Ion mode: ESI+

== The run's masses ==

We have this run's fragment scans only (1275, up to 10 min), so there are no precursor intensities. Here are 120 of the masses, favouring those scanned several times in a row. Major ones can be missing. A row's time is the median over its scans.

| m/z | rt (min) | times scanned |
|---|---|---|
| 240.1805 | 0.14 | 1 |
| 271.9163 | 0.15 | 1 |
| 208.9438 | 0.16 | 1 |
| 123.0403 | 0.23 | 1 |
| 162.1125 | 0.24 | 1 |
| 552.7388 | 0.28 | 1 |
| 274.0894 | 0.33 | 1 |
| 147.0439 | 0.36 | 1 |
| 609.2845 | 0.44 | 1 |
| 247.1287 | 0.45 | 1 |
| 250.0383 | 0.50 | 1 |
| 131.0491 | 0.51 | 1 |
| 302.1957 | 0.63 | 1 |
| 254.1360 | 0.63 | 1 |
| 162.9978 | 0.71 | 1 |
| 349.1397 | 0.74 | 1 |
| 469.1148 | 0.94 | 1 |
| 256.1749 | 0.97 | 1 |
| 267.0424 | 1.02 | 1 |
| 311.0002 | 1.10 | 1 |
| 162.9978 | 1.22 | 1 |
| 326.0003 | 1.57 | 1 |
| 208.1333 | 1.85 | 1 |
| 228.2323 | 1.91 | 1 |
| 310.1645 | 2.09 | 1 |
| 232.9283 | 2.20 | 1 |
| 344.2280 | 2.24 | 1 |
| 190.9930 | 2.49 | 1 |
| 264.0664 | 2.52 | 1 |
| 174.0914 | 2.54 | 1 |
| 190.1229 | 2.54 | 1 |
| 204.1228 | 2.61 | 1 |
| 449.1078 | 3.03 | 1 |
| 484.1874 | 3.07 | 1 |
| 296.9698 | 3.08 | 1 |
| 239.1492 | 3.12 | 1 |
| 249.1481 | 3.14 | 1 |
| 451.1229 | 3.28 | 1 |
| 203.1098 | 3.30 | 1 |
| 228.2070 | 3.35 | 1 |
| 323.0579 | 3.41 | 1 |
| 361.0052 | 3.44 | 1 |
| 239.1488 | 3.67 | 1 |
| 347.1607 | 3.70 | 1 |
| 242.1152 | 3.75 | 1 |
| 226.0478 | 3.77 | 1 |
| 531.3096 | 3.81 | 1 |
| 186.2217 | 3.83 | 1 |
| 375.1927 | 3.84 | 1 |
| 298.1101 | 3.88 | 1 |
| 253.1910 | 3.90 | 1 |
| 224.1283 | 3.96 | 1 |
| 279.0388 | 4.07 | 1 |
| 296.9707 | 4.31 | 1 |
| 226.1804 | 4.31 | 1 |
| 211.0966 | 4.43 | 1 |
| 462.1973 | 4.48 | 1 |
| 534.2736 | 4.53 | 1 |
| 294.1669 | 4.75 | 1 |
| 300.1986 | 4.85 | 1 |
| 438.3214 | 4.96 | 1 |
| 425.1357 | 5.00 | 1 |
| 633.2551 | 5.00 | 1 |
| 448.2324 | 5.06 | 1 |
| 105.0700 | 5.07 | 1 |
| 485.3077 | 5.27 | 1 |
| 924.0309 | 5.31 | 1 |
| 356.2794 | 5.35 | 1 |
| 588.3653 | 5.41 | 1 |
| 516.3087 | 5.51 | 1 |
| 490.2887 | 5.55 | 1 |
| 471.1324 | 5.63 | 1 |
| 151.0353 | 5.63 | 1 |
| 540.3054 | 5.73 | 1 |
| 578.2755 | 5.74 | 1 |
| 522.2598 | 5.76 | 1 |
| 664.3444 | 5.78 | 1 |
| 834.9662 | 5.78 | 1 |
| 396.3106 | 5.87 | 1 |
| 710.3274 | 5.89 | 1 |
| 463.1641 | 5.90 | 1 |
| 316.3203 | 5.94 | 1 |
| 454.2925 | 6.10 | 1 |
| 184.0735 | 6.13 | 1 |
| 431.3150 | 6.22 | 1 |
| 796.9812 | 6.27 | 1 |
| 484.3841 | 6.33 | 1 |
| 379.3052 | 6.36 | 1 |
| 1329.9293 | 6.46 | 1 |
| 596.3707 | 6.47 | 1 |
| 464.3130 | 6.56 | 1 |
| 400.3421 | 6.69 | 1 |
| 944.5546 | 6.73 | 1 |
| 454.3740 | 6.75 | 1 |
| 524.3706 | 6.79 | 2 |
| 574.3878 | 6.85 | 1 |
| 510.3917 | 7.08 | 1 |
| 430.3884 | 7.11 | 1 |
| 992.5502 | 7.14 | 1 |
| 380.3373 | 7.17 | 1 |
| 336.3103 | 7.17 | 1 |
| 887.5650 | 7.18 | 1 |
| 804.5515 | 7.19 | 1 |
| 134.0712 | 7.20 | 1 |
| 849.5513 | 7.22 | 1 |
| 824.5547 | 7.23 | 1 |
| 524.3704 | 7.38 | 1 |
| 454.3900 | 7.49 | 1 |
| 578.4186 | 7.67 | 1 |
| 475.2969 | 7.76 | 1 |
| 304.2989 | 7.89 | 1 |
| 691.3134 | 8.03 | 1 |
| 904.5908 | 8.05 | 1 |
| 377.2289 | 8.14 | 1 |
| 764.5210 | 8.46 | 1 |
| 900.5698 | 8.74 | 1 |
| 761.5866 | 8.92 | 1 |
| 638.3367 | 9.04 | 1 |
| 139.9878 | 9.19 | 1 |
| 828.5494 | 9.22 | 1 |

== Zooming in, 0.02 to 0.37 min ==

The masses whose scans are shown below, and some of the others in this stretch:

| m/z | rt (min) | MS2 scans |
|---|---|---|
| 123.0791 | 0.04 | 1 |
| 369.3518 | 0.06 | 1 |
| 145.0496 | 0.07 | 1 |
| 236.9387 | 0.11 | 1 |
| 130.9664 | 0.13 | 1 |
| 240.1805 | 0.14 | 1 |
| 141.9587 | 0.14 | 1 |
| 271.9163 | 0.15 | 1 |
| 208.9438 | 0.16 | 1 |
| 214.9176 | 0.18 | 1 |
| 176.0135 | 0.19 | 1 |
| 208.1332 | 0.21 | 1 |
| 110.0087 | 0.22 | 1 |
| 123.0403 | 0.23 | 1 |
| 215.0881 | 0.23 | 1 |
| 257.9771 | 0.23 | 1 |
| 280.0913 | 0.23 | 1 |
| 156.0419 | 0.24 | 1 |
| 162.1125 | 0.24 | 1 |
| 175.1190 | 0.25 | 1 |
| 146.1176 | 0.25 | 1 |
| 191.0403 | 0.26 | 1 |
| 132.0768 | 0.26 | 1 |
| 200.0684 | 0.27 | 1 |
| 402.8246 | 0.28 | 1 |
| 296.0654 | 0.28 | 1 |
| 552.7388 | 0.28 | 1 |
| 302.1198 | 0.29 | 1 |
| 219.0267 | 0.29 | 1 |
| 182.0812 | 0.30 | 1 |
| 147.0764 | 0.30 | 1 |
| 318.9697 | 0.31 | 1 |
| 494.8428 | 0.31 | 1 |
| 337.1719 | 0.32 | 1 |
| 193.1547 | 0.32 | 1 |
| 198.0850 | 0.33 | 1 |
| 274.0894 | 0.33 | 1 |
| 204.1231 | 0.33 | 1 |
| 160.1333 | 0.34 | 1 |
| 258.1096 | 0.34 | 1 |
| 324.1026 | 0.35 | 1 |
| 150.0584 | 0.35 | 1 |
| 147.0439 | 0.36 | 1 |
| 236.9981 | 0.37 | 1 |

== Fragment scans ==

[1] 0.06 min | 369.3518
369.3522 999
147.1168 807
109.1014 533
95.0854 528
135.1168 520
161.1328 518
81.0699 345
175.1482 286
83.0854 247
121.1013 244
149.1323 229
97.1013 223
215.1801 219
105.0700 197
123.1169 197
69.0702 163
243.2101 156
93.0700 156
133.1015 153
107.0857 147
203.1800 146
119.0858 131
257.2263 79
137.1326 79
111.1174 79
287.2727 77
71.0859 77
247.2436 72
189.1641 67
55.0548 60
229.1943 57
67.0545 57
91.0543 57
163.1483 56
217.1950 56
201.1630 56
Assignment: The ion is C27H45+.
Assigned peaks:
  369.3522 precursor
  287.2727 C21H35+ loss of C6H10
  257.2263 C19H29+ loss of C8H16
  243.2101 C18H27+ loss of C9H18
  229.1943 C17H25+ loss of C10H20
  217.1950 C16H25+ loss of C11H20
  215.1801 C16H23+ loss of C11H22
  203.1800 C15H23+ loss of C12H22
  201.1630 C15H21+ loss of C12H24
  189.1641 C14H21+ loss of C13H24
  175.1482 C13H19+ loss of C14H26
  163.1483 C12H19+
  161.1328 C12H17+
  149.1323 C11H17+
  147.1168 C11H15+
  137.1326 C10H17+
  135.1168 C10H15+
  133.1015 C10H13+
  123.1169 C9H15+
  121.1013 C9H13+
  119.0858 C9H11+
  111.1174 C8H15+
  109.1014 C8H13+
  107.0857 C8H11+
  105.0700 C8H9+
  97.1013 C7H13+
  95.0854 C7H11+
  93.0700 C7H9+
  91.0543 C7H7+
  83.0854 C6H11+
  81.0699 C6H9+
  71.0859 C5H11+
  69.0702 C5H9+
  67.0545 C5H7+
  55.0548 C4H7+

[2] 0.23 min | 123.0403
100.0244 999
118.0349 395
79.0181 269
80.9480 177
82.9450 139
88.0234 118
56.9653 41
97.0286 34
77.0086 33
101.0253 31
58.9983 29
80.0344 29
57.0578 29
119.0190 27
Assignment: Probably not a sample metabolite as such: magnesium adduct ion, MgC4H7N2O+.

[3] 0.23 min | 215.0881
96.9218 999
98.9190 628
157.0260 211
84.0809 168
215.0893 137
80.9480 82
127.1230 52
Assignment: No confident formula. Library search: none.

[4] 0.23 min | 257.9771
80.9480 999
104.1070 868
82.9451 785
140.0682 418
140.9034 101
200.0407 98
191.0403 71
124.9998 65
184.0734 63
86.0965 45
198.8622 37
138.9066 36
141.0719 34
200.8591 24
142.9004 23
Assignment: Likely inorganic or metal-containing ion. A better scan would help confirm this.

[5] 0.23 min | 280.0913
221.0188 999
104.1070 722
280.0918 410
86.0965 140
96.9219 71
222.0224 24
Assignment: C8H20NO6P, seen as [M+Na]+; assigned to Glycero-3-phosphocholine, C[N+](C)(C)CCOP(=O)([O-])OCC(O)CO.
Assigned peaks:
  280.0918 precursor
  221.0188 C5H11NaO6P+ (*CCOP(=O)([O-])OCC(O)CO)
  104.1070 C5H14NO+ choline
  86.0965 C5H12N+ loss of C3H8NaO6P
Structure candidates for C8H20NO6P [M+Na]+, most likely first:
  Glycero-3-phosphocholine, C[N+](C)(C)CCOP(=O)([O-])OCC(O)CO: 98%
  something else: 2%

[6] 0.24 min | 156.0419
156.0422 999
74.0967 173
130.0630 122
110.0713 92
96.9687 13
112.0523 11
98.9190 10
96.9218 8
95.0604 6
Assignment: Likely inorganic or metal-containing ion. A better scan would help confirm this.

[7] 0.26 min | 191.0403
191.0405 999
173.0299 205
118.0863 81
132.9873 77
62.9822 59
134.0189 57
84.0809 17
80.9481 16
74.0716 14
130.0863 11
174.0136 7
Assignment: Mass differences fit H2O to 173.0299. No confident formula. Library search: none.

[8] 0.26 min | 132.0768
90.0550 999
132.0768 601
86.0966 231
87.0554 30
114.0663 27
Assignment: Likely Creatine, CN(CC(=O)O)C(=N)N (C4H9N3O2, [M+H]+).
Assigned peaks:
  132.0768 precursor
  90.0550 C3H8NO2+ loss of CH2N2
Structure candidates for C4H9N3O2 [M+H]+, most likely first:
  Creatine, CN(CC(=O)O)C(=N)N: 89%
  something else: 11%

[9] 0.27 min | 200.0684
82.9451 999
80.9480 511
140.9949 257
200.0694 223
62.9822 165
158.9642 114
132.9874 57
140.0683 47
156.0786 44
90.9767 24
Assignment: Tentative composition C7H15KNO3+. Another ion of the same compound would help confirm this. Some main peaks are unassigned, so the spectrum may be mixed.

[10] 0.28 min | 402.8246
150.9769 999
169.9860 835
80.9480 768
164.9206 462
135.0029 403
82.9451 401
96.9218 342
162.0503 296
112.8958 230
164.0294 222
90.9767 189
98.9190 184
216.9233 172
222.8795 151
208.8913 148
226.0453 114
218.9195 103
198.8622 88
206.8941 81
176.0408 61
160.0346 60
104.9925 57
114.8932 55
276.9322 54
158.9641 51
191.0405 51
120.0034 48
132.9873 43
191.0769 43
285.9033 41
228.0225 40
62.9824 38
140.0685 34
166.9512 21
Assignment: Likely inorganic or metal-containing ion.

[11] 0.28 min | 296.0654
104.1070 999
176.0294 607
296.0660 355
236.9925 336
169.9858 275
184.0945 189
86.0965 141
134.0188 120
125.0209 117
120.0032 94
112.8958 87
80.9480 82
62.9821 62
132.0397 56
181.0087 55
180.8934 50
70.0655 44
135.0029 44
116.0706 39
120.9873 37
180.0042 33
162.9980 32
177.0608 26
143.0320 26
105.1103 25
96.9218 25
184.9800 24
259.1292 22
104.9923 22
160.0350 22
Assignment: Comes out with scan 5, and the two masses fit one molecule, C8H20NO6P, as [M+Na]+ there and [M+K]+ here. Likely Glycero-3-phosphocholine, C[N+](C)(C)CCOP(=O)([O-])OCC(O)CO (C8H20NO6P, [M+K]+).
Assigned peaks:
  296.0660 precursor
  236.9925 C5H11KO6P+ (*CCOP(=O)([O-])OCC(O)CO)
  104.1070 C5H14NO+ choline
  86.0965 C5H12N+
  70.0655 C4H8N+
Structure candidates for C8H20NO6P [M+K]+, most likely first:
  Glycero-3-phosphocholine, C[N+](C)(C)CCOP(=O)([O-])OCC(O)CO: 79%
  something else: 21%

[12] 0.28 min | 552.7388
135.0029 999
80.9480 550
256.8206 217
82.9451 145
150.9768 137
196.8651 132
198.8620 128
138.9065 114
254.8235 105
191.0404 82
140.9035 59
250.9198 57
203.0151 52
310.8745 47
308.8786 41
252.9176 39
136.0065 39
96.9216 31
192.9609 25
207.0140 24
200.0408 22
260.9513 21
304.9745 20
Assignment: Likely inorganic or metal-containing ion.

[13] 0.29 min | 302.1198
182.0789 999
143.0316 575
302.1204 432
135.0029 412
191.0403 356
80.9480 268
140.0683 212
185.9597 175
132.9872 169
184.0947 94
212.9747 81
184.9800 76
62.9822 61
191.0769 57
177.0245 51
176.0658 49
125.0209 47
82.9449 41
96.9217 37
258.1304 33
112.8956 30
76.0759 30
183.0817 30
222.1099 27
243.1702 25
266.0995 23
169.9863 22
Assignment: Tentative composition C11H21NNaO7+. A better scan would help confirm this.
Assigned peaks:
  302.1204 precursor
  184.0947 C7H15NNaO3+ loss of C4H6O4
  182.0789 C7H13NNaO3+ loss of C4H8O4
  143.0316 C4H8NaO4+ loss of C7H13NO3
  140.0683 C5H11NNaO2+ loss of C6H10O5
  125.0209 C4H6NaO3+ loss of C7H15NO4
Structure candidates for C11H21NO7 [M+Na]+, most likely first:
  CC(C)C(NC(C=O)C(O)C(O)C(O)CO)C(=O)O: 8%
  N-(1-deoxy-fructopyranos-1-yl)-valine betaine, CC(C)C(NCC1(O)OCC(O)C(O)C1O)C(=O)O: 3%
  something else: 89%

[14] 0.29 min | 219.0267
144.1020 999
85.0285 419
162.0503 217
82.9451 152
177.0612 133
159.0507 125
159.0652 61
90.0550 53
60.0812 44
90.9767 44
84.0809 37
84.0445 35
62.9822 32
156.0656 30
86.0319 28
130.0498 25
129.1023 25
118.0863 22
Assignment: Tentative composition C6H12KO6+. Another ion of the same compound would help confirm this. Some main peaks are unassigned, so the spectrum may be mixed.

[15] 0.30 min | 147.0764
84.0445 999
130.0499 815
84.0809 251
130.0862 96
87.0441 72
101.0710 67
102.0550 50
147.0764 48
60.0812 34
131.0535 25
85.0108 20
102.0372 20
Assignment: Neutral formula C5H10N2O3 ([M+H]+); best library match Glutamine, SMILES N=C(O)CCC(N)C(=O)O.
Assigned peaks:
  147.0764 precursor
  130.0499 C5H8NO3+ loss of NH3
  102.0550 C4H8NO2+ loss of CH3NO
  101.0710 C4H9N2O+ loss of CH2O2
  84.0445 C4H6NO+ loss of CH5NO2

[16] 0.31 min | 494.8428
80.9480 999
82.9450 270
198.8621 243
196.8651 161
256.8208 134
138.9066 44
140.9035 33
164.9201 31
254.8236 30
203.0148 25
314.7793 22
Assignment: Likely inorganic or metal-containing ion.

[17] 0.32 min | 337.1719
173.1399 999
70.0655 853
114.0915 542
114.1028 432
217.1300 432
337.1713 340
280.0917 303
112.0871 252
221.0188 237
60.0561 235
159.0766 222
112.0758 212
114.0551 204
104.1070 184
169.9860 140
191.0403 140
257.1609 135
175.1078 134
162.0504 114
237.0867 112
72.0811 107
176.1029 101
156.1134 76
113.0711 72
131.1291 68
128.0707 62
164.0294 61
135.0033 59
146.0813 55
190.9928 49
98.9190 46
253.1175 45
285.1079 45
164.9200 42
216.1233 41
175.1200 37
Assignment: Tentative composition C12H25N4O7+.
Assigned peaks:
  337.1713 precursor
  257.1609 C11H21N4O3+ loss of CH4O4
  237.0867 C11H13N2O4+
  217.1300 C8H17N4O3+ loss of C4H8O4
  216.1233 C10H18NO4+ loss of C2H7N3O3
  191.0403 C4H7N4O5+ loss of C8H18O2
  176.1029 C6H14N3O3+ loss of C6H11NO4
  175.1078 C7H15N2O3+ loss of C5H10N2O4
  173.1399 C7H17N4O+ loss of C5H8O6
  164.0294 C3H6N3O5+ loss of C9H19NO2
  162.0504 C4H8N3O4+ loss of C8H17NO3
  159.0766 C6H11N2O3+ loss of C6H14N2O4
  156.1134 C7H14N3O+ loss of C5H11NO6
  146.0813 C6H12NO3+ loss of C6H13N3O4
  135.0033 C2H3N2O5+
  131.1291 C5H15N4+
  128.0707 C6H10NO2+
  114.1028 C5H12N3+
  114.0915 C6H12NO+
  114.0551 C5H8NO2+
  113.0711 C5H9N2O+
  112.0871 C5H10N3+
  112.0758 C6H10NO+
  104.1070 C5H14NO+
  72.0811 C4H10N+
  70.0655 C4H8N+

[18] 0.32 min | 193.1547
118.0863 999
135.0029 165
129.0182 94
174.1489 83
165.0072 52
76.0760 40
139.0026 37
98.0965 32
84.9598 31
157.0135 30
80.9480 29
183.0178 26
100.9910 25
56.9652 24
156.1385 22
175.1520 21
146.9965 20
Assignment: Tentative composition C8H21N2O3+. Another ion of the same compound would help confirm this.
Assigned peaks:
  118.0863 C5H12NO2+ loss of C3H9NO

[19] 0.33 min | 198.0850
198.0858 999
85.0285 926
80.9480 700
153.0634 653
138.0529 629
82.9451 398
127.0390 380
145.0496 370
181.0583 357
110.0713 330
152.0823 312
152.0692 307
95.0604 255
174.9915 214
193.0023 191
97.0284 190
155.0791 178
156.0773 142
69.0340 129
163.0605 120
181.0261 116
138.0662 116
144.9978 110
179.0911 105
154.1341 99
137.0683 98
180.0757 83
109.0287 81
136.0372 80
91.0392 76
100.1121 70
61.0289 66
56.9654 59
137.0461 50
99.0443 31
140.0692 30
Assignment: Mass differences fit NH3 to 181.0583, HNCO to 155.0791, CH3NO to 153.0634. By mass alone: 91.0392 C3H7O3+, 85.0285 C4H5O2+, 69.0340 C4H5O+, 61.0289 C2H5O2+. No confident formula. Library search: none.

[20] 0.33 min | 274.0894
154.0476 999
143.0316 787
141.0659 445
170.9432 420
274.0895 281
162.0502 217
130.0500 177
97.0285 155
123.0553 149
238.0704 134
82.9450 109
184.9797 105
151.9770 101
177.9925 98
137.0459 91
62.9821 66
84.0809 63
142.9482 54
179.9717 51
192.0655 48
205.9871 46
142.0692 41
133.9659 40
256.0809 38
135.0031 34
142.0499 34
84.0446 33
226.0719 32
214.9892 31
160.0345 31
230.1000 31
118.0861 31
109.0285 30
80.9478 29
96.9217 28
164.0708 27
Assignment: [M+Na]+ of C9H17NO7; best candidate, uncertain: CC(NC(C=O)C(O)C(O)C(O)CO)C(=O)O. A better scan would help confirm this.
Assigned peaks:
  274.0895 precursor
  154.0476 C5H9NNaO3+ loss of C4H8O4
  143.0316 C4H8NaO4+ loss of C5H9NO3
  130.0500 C5H8NO3+ loss of C4H9NaO4
  97.0285 C5H5O2+
  84.0809 C5H10N+ loss of C4H7NaO7
Structure candidates for C9H17NO7 [M+Na]+, most likely first:
  CC(NC(C=O)C(O)C(O)C(O)CO)C(=O)O: 68%
  CC(NC1C(O)OC(CO)C(O)C1O)C(=O)O (in silico): 3%
  something else: 29%

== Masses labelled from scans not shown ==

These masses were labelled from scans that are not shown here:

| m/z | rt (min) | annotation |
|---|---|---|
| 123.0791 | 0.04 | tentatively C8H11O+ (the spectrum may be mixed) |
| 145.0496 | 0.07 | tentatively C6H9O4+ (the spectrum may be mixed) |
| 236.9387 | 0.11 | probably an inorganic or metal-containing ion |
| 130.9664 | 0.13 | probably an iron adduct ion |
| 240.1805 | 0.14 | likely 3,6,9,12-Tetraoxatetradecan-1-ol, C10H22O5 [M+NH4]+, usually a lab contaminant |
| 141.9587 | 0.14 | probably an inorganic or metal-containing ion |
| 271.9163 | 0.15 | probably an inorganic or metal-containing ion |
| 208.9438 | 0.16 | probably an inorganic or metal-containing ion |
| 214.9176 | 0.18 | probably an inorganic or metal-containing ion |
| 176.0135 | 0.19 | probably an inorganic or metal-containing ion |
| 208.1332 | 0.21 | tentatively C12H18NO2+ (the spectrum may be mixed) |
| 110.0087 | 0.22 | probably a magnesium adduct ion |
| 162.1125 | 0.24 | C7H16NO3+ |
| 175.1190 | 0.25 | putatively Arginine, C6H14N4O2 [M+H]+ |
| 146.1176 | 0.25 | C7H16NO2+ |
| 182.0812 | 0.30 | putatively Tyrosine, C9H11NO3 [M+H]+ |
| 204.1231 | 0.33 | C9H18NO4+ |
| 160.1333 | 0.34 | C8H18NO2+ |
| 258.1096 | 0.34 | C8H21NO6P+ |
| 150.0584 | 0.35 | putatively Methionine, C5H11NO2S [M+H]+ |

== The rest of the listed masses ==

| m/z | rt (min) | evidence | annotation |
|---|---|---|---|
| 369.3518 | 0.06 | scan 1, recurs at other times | C27H45+ (perhaps background, or a peak's tail) |
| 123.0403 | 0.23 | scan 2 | probably a magnesium adduct ion |
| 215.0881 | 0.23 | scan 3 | unassigned |
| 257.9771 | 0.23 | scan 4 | probably an inorganic or metal-containing ion |
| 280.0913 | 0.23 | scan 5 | Glycero-3-phosphocholine, C8H20NO6P [M+Na]+ |
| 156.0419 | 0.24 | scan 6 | probably an inorganic or metal-containing ion |
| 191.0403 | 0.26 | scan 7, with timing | probably [M+2Na-H]+ of the molecule that gives 147.0764 (putatively Glutamine) |
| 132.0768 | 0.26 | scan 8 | likely Creatine, C4H9N3O2 [M+H]+ |
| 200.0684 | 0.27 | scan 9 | tentatively C7H15KNO3+ (the spectrum may be mixed) |
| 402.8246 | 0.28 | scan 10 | probably an inorganic or metal-containing ion |
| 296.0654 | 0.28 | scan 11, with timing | probably [M+K]+ of the molecule that gives 280.0913 (Glycero-3-phosphocholine) |
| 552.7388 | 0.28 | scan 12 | probably an inorganic or metal-containing ion |
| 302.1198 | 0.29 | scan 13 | tentatively C11H21NNaO7+ |
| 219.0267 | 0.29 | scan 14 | tentatively C6H12KO6+ (the spectrum may be mixed) |
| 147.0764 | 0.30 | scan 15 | putatively Glutamine, C5H10N2O3 [M+H]+ |
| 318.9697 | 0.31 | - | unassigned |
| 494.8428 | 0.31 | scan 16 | probably an inorganic or metal-containing ion |
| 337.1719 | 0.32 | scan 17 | tentatively C12H25N4O7+ |
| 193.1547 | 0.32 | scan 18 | tentatively C8H21N2O3+ |
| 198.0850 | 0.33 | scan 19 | unassigned |
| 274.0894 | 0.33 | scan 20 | tentatively CC(NC(C=O)C(O)C(O)C(O)CO)C(=O)O, C9H17NO7 [M+Na]+ |
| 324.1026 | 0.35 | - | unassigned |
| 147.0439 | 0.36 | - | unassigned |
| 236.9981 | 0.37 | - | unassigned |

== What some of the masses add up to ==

- At 0.23 min, 2 masses probably come from one molecule, Glycero-3-phosphocholine (C8H20NO6P): 280.0913 [M+Na]+ and 296.0654 [M+K]+.
- At 0.30 min, 2 masses probably come from one molecule, putatively Glutamine (C5H10N2O3): 147.0764 [M+H]+ and 191.0403 [M+2Na-H]+.